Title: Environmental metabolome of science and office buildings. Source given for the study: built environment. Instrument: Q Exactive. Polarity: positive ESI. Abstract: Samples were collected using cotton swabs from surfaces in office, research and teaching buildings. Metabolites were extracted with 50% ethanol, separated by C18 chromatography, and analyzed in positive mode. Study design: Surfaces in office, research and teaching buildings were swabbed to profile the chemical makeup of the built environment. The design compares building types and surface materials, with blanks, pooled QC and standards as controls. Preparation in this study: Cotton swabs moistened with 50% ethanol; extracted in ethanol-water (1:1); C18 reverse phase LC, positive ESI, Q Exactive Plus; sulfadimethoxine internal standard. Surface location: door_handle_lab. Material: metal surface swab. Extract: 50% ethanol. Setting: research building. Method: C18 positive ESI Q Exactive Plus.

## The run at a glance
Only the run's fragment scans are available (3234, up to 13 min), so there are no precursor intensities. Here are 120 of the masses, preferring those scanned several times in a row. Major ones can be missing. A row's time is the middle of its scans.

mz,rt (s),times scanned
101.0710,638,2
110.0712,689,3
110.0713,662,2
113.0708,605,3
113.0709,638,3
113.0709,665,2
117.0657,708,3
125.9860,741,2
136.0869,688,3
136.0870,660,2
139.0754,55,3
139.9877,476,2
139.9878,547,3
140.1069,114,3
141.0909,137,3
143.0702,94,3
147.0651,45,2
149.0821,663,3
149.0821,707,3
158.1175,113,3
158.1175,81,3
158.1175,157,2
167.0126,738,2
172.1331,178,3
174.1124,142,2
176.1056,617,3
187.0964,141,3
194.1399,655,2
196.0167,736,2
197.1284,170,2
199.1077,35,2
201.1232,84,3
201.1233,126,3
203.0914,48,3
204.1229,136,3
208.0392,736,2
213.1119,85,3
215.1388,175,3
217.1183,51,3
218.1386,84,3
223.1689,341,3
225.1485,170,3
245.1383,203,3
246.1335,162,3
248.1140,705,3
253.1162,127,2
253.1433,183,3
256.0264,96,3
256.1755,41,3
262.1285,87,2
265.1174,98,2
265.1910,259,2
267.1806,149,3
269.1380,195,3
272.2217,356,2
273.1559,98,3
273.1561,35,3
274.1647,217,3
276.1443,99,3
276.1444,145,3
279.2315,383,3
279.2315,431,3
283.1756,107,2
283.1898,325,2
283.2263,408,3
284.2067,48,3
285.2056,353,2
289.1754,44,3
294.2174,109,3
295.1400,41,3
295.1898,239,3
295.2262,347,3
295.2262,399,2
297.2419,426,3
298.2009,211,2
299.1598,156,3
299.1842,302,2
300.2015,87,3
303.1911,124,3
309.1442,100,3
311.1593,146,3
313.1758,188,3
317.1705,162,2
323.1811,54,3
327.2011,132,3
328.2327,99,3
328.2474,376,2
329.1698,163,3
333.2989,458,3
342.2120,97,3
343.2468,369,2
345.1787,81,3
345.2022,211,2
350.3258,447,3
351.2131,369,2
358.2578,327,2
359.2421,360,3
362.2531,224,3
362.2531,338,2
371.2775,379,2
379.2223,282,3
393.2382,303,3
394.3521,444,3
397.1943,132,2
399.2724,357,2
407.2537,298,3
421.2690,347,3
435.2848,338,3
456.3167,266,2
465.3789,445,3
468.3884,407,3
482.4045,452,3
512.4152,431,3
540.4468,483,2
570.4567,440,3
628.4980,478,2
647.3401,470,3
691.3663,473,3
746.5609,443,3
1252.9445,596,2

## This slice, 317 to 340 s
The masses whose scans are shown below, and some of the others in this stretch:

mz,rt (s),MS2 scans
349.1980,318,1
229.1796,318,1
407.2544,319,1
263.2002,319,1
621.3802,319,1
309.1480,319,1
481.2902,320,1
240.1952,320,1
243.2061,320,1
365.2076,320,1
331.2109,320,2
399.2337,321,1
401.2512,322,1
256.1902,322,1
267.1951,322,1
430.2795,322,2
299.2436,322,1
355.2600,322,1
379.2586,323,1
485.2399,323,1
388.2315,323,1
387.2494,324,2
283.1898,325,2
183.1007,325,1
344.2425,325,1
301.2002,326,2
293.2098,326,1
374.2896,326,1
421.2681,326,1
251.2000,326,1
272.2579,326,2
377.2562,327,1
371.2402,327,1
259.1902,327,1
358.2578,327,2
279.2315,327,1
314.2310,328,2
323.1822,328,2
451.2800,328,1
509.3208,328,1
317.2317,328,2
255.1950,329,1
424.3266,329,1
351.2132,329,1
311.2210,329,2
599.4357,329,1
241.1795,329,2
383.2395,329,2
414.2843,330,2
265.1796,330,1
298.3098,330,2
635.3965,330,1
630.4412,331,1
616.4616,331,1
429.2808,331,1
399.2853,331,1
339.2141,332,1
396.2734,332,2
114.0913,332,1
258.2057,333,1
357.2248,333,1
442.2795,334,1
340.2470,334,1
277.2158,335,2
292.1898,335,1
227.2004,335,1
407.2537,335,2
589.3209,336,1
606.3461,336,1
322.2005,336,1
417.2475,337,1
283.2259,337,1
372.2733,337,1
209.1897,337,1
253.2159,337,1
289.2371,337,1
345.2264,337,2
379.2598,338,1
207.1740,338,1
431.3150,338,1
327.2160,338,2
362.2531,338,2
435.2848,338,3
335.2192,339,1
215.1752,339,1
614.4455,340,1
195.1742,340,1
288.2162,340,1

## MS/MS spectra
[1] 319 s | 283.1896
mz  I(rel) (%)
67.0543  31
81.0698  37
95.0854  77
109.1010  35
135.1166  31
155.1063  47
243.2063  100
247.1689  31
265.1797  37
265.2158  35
The ion is C16H27O4+.
Peak formulas, by exact mass: 265.1797 C16H25O3+; 247.1689 C16H23O2+; 155.1063 C9H15O2+; 135.1166 C10H15+; 109.1010 C8H13+; 95.0854 C7H11+; 81.0698 C6H9+; 67.0543 C5H7+

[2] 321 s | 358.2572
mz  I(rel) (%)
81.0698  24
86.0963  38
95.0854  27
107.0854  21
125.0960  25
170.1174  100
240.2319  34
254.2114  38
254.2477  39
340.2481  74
Best ion formula, uncertain: C19H36NO5+. A better scan would help confirm this.
Peak formulas, by exact mass: 340.2481 C19H34NO4+; 254.2477 C16H32NO+; 254.2114 C15H28NO2+; 240.2319 C15H30NO+; 170.1174 C9H16NO2+; 125.0960 C8H13O+; 107.0854 C8H11+; 95.0854 C7H11+; 86.0963 C5H12N+; 81.0698 C6H9+

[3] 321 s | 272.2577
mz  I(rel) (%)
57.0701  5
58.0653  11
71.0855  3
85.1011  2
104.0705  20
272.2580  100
[M+H]+ of C16H33NO2; probably 2-(Dodecyldimethylammonio)acetate, CCCCCCCCCCCC[N+](C)(C)CC(=O)[O-] or a near isomer. Likely class: Carboxylic acids and derivatives.
Peak formulas, by exact mass: 272.2580 C16H34NO2+ precursor; 104.0705 C4H10NO2+; 85.1011 C6H13+; 71.0855 C5H11+; 58.0653 C3H8N+; 57.0701 C4H9+

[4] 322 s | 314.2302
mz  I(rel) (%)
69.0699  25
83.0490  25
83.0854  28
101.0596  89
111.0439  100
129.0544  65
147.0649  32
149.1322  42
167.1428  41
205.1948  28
By mass alone: 111.0439 C6H7O2+, 101.0596 C5H9O2+, 83.0854 C6H11+, 83.0490 C5H7O+, 69.0699 C5H9+. Formula candidates: C15H33NNaO4+ 0.10. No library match.

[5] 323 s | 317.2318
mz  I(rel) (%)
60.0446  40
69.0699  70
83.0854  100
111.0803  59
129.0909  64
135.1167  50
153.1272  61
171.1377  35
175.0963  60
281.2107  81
Ion C17H33O5+, likely [M+H]+ of C17H32O5; structure open.
Peak formulas, by exact mass: 281.2107 C17H29O3+; 175.0963 C8H15O4+; 171.1377 C10H19O2+; 153.1272 C10H17O+; 135.1167 C10H15+; 129.0909 C7H13O2+; 111.0803 C7H11O+; 83.0854 C6H11+; 69.0699 C5H9+

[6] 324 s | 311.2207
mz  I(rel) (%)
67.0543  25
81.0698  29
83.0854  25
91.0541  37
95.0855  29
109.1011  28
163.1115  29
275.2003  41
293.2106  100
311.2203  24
The ion is C18H31O4+.
Peak formulas, by exact mass: 311.2203 C18H31O4+ precursor; 293.2106 C18H29O3+; 275.2003 C18H27O2+; 163.1115 C11H15O+; 109.1011 C8H13+; 95.0855 C7H11+; 91.0541 C7H7+; 83.0854 C6H11+; 81.0698 C6H9+; 67.0543 C5H7+

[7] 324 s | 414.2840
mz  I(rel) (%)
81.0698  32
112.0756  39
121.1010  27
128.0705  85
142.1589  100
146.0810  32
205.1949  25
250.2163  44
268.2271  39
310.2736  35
Best ion formula, uncertain: C22H40NO6+.
Peak formulas, by exact mass: 310.2736 C19H36NO2+; 268.2271 C16H30NO2+; 250.2163 C16H28NO+; 205.1949 C15H25+; 146.0810 C6H12NO3+; 142.1589 C9H20N+; 128.0705 C6H10NO2+; 121.1010 C9H13+; 112.0756 C6H10NO+; 81.0698 C6H9+
Ranked candidates for C22H36O6 [M+NH4]+: Rollicosin, CC1C=C(CC(O)CCCCCCCCCCC(O)C2CCC(=O)O2)C(=O)O1: 0.14; something else: 0.86

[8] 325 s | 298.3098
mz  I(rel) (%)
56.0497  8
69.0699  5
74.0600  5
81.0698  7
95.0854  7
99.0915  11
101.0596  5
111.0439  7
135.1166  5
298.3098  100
Ion C19H40NO+, likely [M]+ of C19H40NO; structure open. A better scan would help confirm this.
Peak formulas, by exact mass: 298.3098 C19H40NO+ precursor; 135.1166 C10H15+; 95.0854 C7H11+; 81.0698 C6H9+; 74.0600 C3H8NO+; 69.0699 C5H9+; 56.0497 C3H6N+
Ranked candidates for C19H40NO [M]+: CCCCCCCCCC[N+](C)(C)CCCCCC(C)=O (in silico): 0.17; something else: 0.83

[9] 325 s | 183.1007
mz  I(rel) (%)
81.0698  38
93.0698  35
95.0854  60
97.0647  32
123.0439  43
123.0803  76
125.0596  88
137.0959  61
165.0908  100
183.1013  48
The ion is C10H15O3+.
Peak formulas, by exact mass: 183.1013 C10H15O3+ precursor; 165.0908 C10H13O2+; 137.0959 C9H13O+; 125.0596 C7H9O2+; 123.0803 C8H11O+; 123.0439 C7H7O2+; 97.0647 C6H9O+; 95.0854 C7H11+; 93.0698 C7H9+; 81.0698 C6H9+

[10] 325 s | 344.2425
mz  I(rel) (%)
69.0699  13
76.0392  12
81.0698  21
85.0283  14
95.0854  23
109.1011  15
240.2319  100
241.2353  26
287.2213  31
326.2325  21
The ion is C18H34NO5+.
Peak formulas, by exact mass: 326.2325 C18H32NO4+; 287.2213 C16H31O4+; 240.2319 C15H30NO+; 109.1011 C8H13+; 95.0854 C7H11+; 85.0283 C4H5O2+; 81.0698 C6H9+; 69.0699 C5H9+

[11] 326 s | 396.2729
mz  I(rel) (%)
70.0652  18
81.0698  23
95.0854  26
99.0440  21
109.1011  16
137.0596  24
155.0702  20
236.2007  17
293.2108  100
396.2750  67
Formula candidates: C22H38NO5+ 0.53. Assuming C22H38NO5+: peaks explained: 293.2108 C18H29O3+, 236.2007 C15H26NO+, 155.0702 C8H11O3+, 137.0596 C8H9O2+, 109.1011 C8H13+, 99.0440 C5H7O2+, 95.0854 C7H11+, 81.0698 C6H9+. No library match.

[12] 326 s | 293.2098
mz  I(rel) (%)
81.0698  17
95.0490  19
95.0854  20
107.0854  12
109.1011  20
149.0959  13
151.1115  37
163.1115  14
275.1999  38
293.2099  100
The ion is C18H29O3+. Likely class: Fatty Acyls.
Peak formulas, by exact mass: 293.2099 C18H29O3+ precursor; 275.1999 C18H27O2+; 163.1115 C11H15O+; 151.1115 C10H15O+; 149.0959 C10H13O+; 109.1011 C8H13+; 107.0854 C8H11+; 95.0854 C7H11+; 95.0490 C6H7O+; 81.0698 C6H9+

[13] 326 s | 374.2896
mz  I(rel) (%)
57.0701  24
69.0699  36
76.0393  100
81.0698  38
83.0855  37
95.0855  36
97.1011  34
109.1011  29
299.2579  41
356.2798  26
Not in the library, but it fragments like 3-hydroxyhexadecanoyl glycine (CCCCCCCCCCCCCC(O)CC(=O)NCC(=O)O) offset by +44.0262 = +C2H4O. (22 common, 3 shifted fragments) Likely C20H39NO5, observed as [M+H]+. The scaffold is a hypothesis.
Peak formulas, by exact mass: 356.2798 C20H38NO4+; 109.1011 C8H13+; 97.1011 C7H13+; 95.0855 C7H11+; 83.0855 C6H11+; 81.0698 C6H9+; 76.0393 C2H6NO2+; 69.0699 C5H9+; 57.0701 C4H9+

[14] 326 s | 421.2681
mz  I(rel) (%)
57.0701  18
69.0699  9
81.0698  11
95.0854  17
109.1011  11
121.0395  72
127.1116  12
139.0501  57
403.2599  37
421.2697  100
Formula candidates: C23H37N2O5+ 0.88. Assuming C23H37N2O5+: assigned ions: 403.2599 C23H35N2O4+, 139.0501 C6H7N2O2+, 127.1116 C8H15O+, 121.0395 C6H5N2O+, 109.1011 C8H13+, 95.0854 C7H11+, 81.0698 C6H9+, 69.0699 C5H9+, 57.0701 C4H9+. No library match.

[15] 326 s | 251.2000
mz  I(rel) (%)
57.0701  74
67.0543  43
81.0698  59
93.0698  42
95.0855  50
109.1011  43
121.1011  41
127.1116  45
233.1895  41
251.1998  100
The ion is C16H27O2+.
Peak formulas, by exact mass: 251.1998 C16H27O2+ precursor; 233.1895 C16H25O+; 127.1116 C8H15O+; 121.1011 C9H13+; 109.1011 C8H13+; 95.0855 C7H11+; 93.0698 C7H9+; 81.0698 C6H9+; 67.0543 C5H7+; 57.0701 C4H9+

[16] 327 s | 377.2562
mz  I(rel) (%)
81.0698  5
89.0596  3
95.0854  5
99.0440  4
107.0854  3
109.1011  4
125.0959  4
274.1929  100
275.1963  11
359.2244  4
By mass alone: 95.0854 C7H11+, 81.0698 C6H9+. No formula scored well. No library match.

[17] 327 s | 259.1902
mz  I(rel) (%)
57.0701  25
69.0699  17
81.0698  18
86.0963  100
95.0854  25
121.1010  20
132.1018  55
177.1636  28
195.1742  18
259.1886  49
Mass differences fit CH2O2 + H2O to 195.1742. By mass alone: 95.0854 C7H11+, 86.0963 C5H12N+, 81.0698 C6H9+, 69.0699 C5H9+, 57.0701 C4H9+. No formula scored well. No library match.

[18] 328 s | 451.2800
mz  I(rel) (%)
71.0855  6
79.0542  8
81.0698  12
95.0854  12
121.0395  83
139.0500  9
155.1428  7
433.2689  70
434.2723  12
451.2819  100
Best ion formula, uncertain: C24H39N2O6+.
Peak formulas, by exact mass: 451.2819 C24H39N2O6+ precursor; 433.2689 C24H37N2O5+; 155.1428 C10H19O+; 139.0500 C6H7N2O2+; 121.0395 C6H5N2O+; 95.0854 C7H11+; 81.0698 C6H9+; 79.0542 C6H7+; 71.0855 C5H11+

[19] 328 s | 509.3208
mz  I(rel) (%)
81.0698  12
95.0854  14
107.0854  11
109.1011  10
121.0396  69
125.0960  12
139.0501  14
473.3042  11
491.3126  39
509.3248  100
Ion C30H46NaO5+, likely [M+Na]+ of C30H46O5; structure open.
Peak formulas, by exact mass: 509.3248 C30H46NaO5+ precursor; 491.3126 C30H44NaO4+; 125.0960 C8H13O+; 109.1011 C8H13+; 107.0854 C8H11+; 95.0854 C7H11+; 81.0698 C6H9+

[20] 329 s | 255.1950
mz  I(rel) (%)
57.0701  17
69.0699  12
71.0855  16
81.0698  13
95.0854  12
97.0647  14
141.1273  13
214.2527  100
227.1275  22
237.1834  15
The ion is C15H27O3+.

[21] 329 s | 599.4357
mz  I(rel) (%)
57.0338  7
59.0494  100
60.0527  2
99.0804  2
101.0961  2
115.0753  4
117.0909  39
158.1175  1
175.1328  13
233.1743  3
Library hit: PPG (10); C30H62O11; [M+H]+; CC(O)COC(C)COC(C)COC(C)COC(C)COC(C)COC(C)COC(C)COC(C)COC(C)CO. Class: Organic oxygen compounds > Organooxygen compounds.
Peak formulas, by exact mass: 233.1743 C12H25O4+; 175.1328 C9H19O3+; 117.0909 C6H13O2+; 115.0753 C6H11O2+; 101.0961 C6H13O+; 99.0804 C6H11O+; 59.0494 C3H7O+; 57.0338 C3H5O+

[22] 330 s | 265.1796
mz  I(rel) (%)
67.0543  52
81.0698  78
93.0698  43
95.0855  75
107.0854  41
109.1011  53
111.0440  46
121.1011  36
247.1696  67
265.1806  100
The ion is C16H25O3+.
Peak formulas, by exact mass: 265.1806 C16H25O3+ precursor; 247.1696 C16H23O2+; 121.1011 C9H13+; 111.0440 C6H7O2+; 109.1011 C8H13+; 107.0854 C8H11+; 95.0855 C7H11+; 93.0698 C7H9+; 81.0698 C6H9+; 67.0543 C5H7+

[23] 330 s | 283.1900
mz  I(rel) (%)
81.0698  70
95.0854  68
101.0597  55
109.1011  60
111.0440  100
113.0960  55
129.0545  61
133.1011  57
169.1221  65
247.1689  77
Ion C16H27O4+, likely [M+H]+ of C16H26O4; structure open.
Peak formulas, by exact mass: 247.1689 C16H23O2+; 169.1221 C10H17O2+; 133.1011 C10H13+; 129.0545 C6H9O3+; 113.0960 C7H13O+; 111.0440 C6H7O2+; 109.1011 C8H13+; 101.0597 C5H9O2+; 95.0854 C7H11+; 81.0698 C6H9+
Ranked candidates for C16H26O4 [M+H]+: CCCCCC=CC=CCOC(=O)CCCCC(=O)O (in silico): 0.10; 6-(3,7-dimethylocta-2,6-dienoxy)-6-oxohexanoic acid, CC(C)=CCCC(C)=CCOC(=O)CCCCC(=O)O: 0.06; something else: 0.84

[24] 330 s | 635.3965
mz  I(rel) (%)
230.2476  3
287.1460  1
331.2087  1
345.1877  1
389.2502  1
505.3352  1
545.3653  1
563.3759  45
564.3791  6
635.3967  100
Ion C30H60NaO12+, likely [M+Na]+ of C30H60O12; structure open. This ion alone may not settle the call.
Peak formulas, by exact mass: 635.3967 C30H60NaO12+ precursor; 563.3759 C27H56NaO10+

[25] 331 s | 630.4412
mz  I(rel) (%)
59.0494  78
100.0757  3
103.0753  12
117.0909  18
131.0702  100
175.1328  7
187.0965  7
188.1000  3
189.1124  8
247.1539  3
Elutes with scan 24, and together they fit one molecule, C30H60O12, as [M+Na]+ there and [M+NH4]+ here. That would make the ion C30H64NO12+.
Peak formulas, by exact mass: 189.1124 C9H17O4+; 187.0965 C9H15O4+; 175.1328 C9H19O3+; 131.0702 C6H11O3+; 117.0909 C6H13O2+; 103.0753 C5H11O2+; 59.0494 C3H7O+

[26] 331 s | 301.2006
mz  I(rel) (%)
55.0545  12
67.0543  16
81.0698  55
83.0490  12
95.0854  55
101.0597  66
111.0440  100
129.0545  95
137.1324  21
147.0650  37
The ion is C16H29O5+.
Peak formulas, by exact mass: 147.0650 C6H11O4+; 137.1324 C10H17+; 129.0545 C6H9O3+; 111.0440 C6H7O2+; 101.0597 C5H9O2+; 95.0854 C7H11+; 83.0490 C5H7O+; 81.0698 C6H9+; 67.0543 C5H7+; 55.0545 C4H7+

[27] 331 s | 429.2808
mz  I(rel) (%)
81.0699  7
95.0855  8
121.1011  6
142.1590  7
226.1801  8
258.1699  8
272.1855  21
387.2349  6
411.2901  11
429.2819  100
Mass differences fit C3H6 to 387.2349. By mass alone: 142.1590 C9H20N+, 121.1011 C9H13+, 95.0855 C7H11+, 81.0699 C6H9+. No formula scored well. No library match.

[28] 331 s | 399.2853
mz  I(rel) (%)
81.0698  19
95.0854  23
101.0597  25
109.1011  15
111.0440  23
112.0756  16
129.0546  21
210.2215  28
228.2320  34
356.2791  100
C21H39N2O5+ fits the precursor's mass; [M+H]+ of C21H38N2O5. Structure not assigned.
Peak formulas, by exact mass: 356.2791 C20H38NO4+; 228.2320 C14H30NO+; 210.2215 C14H28N+; 129.0546 C6H9O3+; 112.0756 C6H10NO+; 111.0440 C6H7O2+; 109.1011 C8H13+; 101.0597 C5H9O2+; 95.0854 C7H11+; 81.0698 C6H9+

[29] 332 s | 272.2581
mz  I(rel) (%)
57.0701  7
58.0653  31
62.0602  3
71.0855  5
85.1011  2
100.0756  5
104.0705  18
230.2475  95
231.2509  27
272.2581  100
The ion is C16H34NO2+.
Peak formulas, by exact mass: 272.2581 C16H34NO2+ precursor; 230.2475 C14H32NO+; 104.0705 C4H10NO2+; 100.0756 C5H10NO+; 71.0855 C5H11+; 58.0653 C3H8N+; 57.0701 C4H9+
Ranked candidates for C16H33NO2 [M+H]+: N-dodecyl-N-(2-hydroxyethyl)acetamide, CCCCCCCCCCCCN(CCO)C(C)=O: 0.33; 2-(Dodecyldimethylammonio)acetate, CCCCCCCCCCCC[N+](C)(C)CC(=O)[O-]: 0.07; something else: 0.60

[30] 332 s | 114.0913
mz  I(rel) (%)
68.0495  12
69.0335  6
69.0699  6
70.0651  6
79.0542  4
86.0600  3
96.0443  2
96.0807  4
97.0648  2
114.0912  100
The ion is C6H12NO+.
Peak formulas, by exact mass: 114.0912 C6H12NO+ precursor; 97.0648 C6H9O+; 96.0807 C6H10N+; 86.0600 C4H8NO+; 79.0542 C6H7+; 70.0651 C4H8N+; 69.0699 C5H9+; 69.0335 C4H5O+; 68.0495 C4H6N+

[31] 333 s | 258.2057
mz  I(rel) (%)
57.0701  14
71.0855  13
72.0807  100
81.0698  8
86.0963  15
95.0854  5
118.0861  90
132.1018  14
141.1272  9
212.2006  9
C14H27NO3, [M+H]+, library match (level 2). SMILES CCCCCCCCC(=O)NC(CCC)C(=O)O.
Peak formulas, by exact mass: 212.2006 C13H26NO+; 141.1272 C9H17O+ from *C(=O)CCCCCCCC; 132.1018 C6H14NO2+; 118.0861 C5H12NO2+ from *NC(CCC)C(=O)O; 95.0854 C7H11+; 86.0963 C5H12N+; 81.0698 C6H9+; 72.0807 C4H10N+; 71.0855 C5H11+ from *CCCCC; 57.0701 C4H9+ from *CCCC

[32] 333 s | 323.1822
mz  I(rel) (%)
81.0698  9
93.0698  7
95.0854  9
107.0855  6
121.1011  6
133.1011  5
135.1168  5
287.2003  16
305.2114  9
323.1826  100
By mass alone: 135.1168 C10H15+, 133.1011 C10H13+, 121.1011 C9H13+, 107.0855 C8H11+, 95.0854 C7H11+, 93.0698 C7H9+, 81.0698 C6H9+. No formula scored well. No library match.

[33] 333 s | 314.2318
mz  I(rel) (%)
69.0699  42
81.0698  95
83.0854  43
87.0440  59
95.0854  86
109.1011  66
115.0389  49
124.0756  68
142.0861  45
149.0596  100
The ion is C17H32NO4+.
Peak formulas, by exact mass: 149.0596 C9H9O2+; 142.0861 C7H12NO2+; 124.0756 C7H10NO+; 115.0389 C5H7O3+; 109.1011 C8H13+; 95.0854 C7H11+; 87.0440 C4H7O2+; 83.0854 C6H11+; 81.0698 C6H9+; 69.0699 C5H9+

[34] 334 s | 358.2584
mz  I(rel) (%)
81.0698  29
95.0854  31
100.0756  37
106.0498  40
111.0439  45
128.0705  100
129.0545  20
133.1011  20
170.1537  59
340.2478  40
The ion is C19H36NO5+.
Peak formulas, by exact mass: 340.2478 C19H34NO4+; 170.1537 C10H20NO+; 133.1011 C10H13+; 129.0545 C6H9O3+; 111.0439 C6H7O2+; 95.0854 C7H11+; 81.0698 C6H9+

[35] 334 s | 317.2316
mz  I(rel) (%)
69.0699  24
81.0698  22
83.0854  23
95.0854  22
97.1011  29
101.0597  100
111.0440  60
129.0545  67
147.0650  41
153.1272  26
Ion C17H33O5+, likely [M+H]+ of C17H32O5; structure open.
Peak formulas, by exact mass: 153.1272 C10H17O+; 147.0650 C6H11O4+; 129.0545 C6H9O3+; 111.0440 C6H7O2+; 101.0597 C5H9O2+; 97.1011 C7H13+; 95.0854 C7H11+; 83.0854 C6H11+; 81.0698 C6H9+; 69.0699 C5H9+

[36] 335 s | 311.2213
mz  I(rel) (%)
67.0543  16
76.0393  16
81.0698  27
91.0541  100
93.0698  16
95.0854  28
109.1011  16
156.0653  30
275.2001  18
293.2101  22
The ion is C18H31O4+.
Peak formulas, by exact mass: 293.2101 C18H29O3+; 275.2001 C18H27O2+; 109.1011 C8H13+; 95.0854 C7H11+; 93.0698 C7H9+; 91.0541 C7H7+; 81.0698 C6H9+; 67.0543 C5H7+

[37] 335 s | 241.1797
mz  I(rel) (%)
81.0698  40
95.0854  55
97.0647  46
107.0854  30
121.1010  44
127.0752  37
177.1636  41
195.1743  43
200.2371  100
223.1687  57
The ion is C14H25O3+.
Peak formulas, by exact mass: 223.1687 C14H23O2+; 195.1743 C13H23O+; 177.1636 C13H21+; 127.0752 C7H11O2+; 121.1010 C9H13+; 107.0854 C8H11+; 97.0647 C6H9O+; 95.0854 C7H11+; 81.0698 C6H9+
Ranked candidates for C14H26O4 [M+H-H2O]+: Tetradecanedioic acid, O=C(O)CCCCCCCCCCCCC(=O)O: 0.17; something else: 0.83

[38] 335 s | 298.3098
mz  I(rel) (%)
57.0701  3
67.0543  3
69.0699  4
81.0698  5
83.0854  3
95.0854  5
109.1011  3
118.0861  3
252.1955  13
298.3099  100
The ion is C19H40NO+.
Peak formulas, by exact mass: 298.3099 C19H40NO+ precursor; 109.1011 C8H13+; 95.0854 C7H11+; 83.0854 C6H11+; 81.0698 C6H9+; 69.0699 C5H9+; 67.0543 C5H7+; 57.0701 C4H9+

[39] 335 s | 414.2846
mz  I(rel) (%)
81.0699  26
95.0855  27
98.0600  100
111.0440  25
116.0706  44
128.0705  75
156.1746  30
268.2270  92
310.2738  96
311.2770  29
Best ion formula, uncertain: C22H40NO6+.
Peak formulas, by exact mass: 310.2738 C19H36NO2+; 268.2270 C16H30NO2+; 156.1746 C10H22N+; 128.0705 C6H10NO2+; 116.0706 C5H10NO2+; 111.0440 C6H7O2+; 98.0600 C5H8NO+; 95.0855 C7H11+; 81.0699 C6H9+

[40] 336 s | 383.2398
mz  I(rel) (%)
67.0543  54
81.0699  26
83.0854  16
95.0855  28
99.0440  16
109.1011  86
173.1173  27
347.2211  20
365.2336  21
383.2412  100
By mass alone: 173.1173 C9H17O3+, 109.1011 C8H13+, 99.0440 C5H7O2+, 95.0855 C7H11+, 83.0854 C6H11+, 81.0699 C6H9+, 67.0543 C5H7+. No formula scored well. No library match.

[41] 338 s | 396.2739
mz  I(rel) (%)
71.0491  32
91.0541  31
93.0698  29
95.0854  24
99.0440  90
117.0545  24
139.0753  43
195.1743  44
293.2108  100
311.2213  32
Best ion formula, uncertain: C22H38NO5+. This ion alone may not settle the call.
Peak formulas, by exact mass: 311.2213 C18H31O4+; 293.2108 C18H29O3+; 195.1743 C13H23O+; 139.0753 C8H11O2+; 117.0545 C5H9O3+; 99.0440 C5H7O2+; 95.0854 C7H11+; 93.0698 C7H9+; 91.0541 C7H7+; 71.0491 C4H7O+

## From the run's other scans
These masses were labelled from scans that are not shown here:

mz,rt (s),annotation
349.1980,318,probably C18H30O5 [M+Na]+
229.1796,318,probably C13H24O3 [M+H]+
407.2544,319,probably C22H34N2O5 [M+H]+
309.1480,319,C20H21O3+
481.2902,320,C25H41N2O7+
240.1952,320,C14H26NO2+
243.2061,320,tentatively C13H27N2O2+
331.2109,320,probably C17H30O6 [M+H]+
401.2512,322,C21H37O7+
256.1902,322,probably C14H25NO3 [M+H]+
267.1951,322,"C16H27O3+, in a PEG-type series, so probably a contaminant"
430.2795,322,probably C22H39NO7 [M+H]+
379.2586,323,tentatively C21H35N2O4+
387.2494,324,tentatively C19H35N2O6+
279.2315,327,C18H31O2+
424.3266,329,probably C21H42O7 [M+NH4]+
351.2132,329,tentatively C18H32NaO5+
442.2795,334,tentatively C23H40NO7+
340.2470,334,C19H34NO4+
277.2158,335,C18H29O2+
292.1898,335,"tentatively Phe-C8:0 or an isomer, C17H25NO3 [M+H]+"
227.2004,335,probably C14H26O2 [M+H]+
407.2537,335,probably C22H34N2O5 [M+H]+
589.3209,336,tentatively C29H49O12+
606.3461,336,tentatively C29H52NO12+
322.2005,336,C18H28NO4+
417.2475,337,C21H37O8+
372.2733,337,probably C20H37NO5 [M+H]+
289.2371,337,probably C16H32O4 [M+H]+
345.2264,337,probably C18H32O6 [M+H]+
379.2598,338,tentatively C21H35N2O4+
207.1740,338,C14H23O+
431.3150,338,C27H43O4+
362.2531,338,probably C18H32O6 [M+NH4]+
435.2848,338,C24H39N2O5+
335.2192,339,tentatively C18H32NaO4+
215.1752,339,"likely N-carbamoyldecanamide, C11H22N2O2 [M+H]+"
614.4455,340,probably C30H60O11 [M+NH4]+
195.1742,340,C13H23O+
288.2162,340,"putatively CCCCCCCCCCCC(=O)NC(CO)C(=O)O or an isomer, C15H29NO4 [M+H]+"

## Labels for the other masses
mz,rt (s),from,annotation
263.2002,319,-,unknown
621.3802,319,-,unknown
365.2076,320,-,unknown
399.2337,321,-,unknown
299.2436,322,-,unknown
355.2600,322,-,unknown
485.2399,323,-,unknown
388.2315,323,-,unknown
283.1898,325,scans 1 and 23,probably C16H26O4 [M+H]+
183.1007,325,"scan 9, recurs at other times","C10H15O3+ (perhaps background, or a peak's tail)"
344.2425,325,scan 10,C18H34NO5+
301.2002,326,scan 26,C16H29O5+
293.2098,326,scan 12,C18H29O3+
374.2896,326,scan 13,probably C20H39NO5 [M+H]+
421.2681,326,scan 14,unknown
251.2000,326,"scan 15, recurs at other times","C16H27O2+ (perhaps background, or a peak's tail)"
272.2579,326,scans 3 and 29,"likely 2-(Dodecyldimethylammonio)acetate or an isomer, C16H33NO2 [M+H]+, usually a lab contaminant"
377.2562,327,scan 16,unknown
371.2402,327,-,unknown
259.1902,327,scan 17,unknown
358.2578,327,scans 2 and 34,tentatively C19H36NO5+
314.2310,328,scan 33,C17H32NO4+
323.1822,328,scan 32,unknown
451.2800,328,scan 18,tentatively C24H39N2O6+
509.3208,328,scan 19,probably C30H46O5 [M+Na]+
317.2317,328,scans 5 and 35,probably C17H32O5 [M+H]+
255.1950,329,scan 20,probably C15H27O3+
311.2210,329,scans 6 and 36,"C18H31O4+, in a PEG-type series, so probably a contaminant"
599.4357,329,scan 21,"putatively PPG (10), C30H62O11 [M+H]+, usually a lab contaminant"
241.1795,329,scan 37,C14H25O3+
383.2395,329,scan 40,unknown
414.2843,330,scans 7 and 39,tentatively C22H40NO6+
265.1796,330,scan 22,C16H25O3+
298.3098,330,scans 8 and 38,probably C19H40NO [M]+
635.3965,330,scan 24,probably C30H60O12 [M+Na]+
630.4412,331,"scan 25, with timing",probably [M+NH4]+ of the molecule that gives 635.3965 (C30H60O12)
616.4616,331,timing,"probably [M+NH4]+ of the molecule that gives 599.4357 (putatively PPG (10)), usually a lab contaminant"
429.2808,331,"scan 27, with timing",probably [M+Na]+ of the molecule that gives 424.3266 (C21H42O7)
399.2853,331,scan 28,probably C21H38N2O5 [M+H]+
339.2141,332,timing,probably [M+Na]+ of the molecule that gives 317.2317 (C17H32O5)
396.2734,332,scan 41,tentatively C22H38NO5+
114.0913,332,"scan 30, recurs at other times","C6H12NO+ (perhaps background, or a peak's tail)"
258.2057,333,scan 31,"putatively CCCCCCCCC(=O)NC(CCC)C(=O)O, C14H27NO3 [M+H]+"
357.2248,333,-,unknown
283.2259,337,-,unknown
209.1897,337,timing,probably [M+H-H2O]+ of the molecule that gives 227.2004 (C14H26O2)
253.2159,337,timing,probably [M+H-2H2O]+ of the molecule that gives 289.2371 (C16H32O4)
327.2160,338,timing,probably [M+H-H2O]+ of the molecule that gives 345.2264 (C18H32O6)

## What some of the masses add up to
- At 328 s, 2 masses probably come from one molecule, C17H32O5: 317.2317 [M+H]+ and 339.2141 [M+Na]+.
- At 329 s, 2 masses probably come from one molecule, C21H42O7: 424.3266 [M+NH4]+ and 429.2808 [M+Na]+.
- At 329 s, 2 masses probably come from one molecule, putatively PPG (10) (C30H62O11), usually a lab contaminant: 599.4357 [M+H]+ and 616.4616 [M+NH4]+.
- At 330 s, 2 masses probably come from one molecule, C30H60O12: 635.3965 [M+Na]+ and 630.4412 [M+NH4]+.
- At 335 s, 2 masses probably come from one molecule, C14H26O2: 227.2004 [M+H]+ and 209.1897 [M+H-H2O]+.
- At 337 s, 2 masses probably come from one molecule, C16H32O4: 289.2371 [M+H]+ and 253.2159 [M+H-2H2O]+.
- At 337 s, 2 masses probably come from one molecule, C18H32O6: 345.2264 [M+H]+ and 327.2160 [M+H-H2O]+.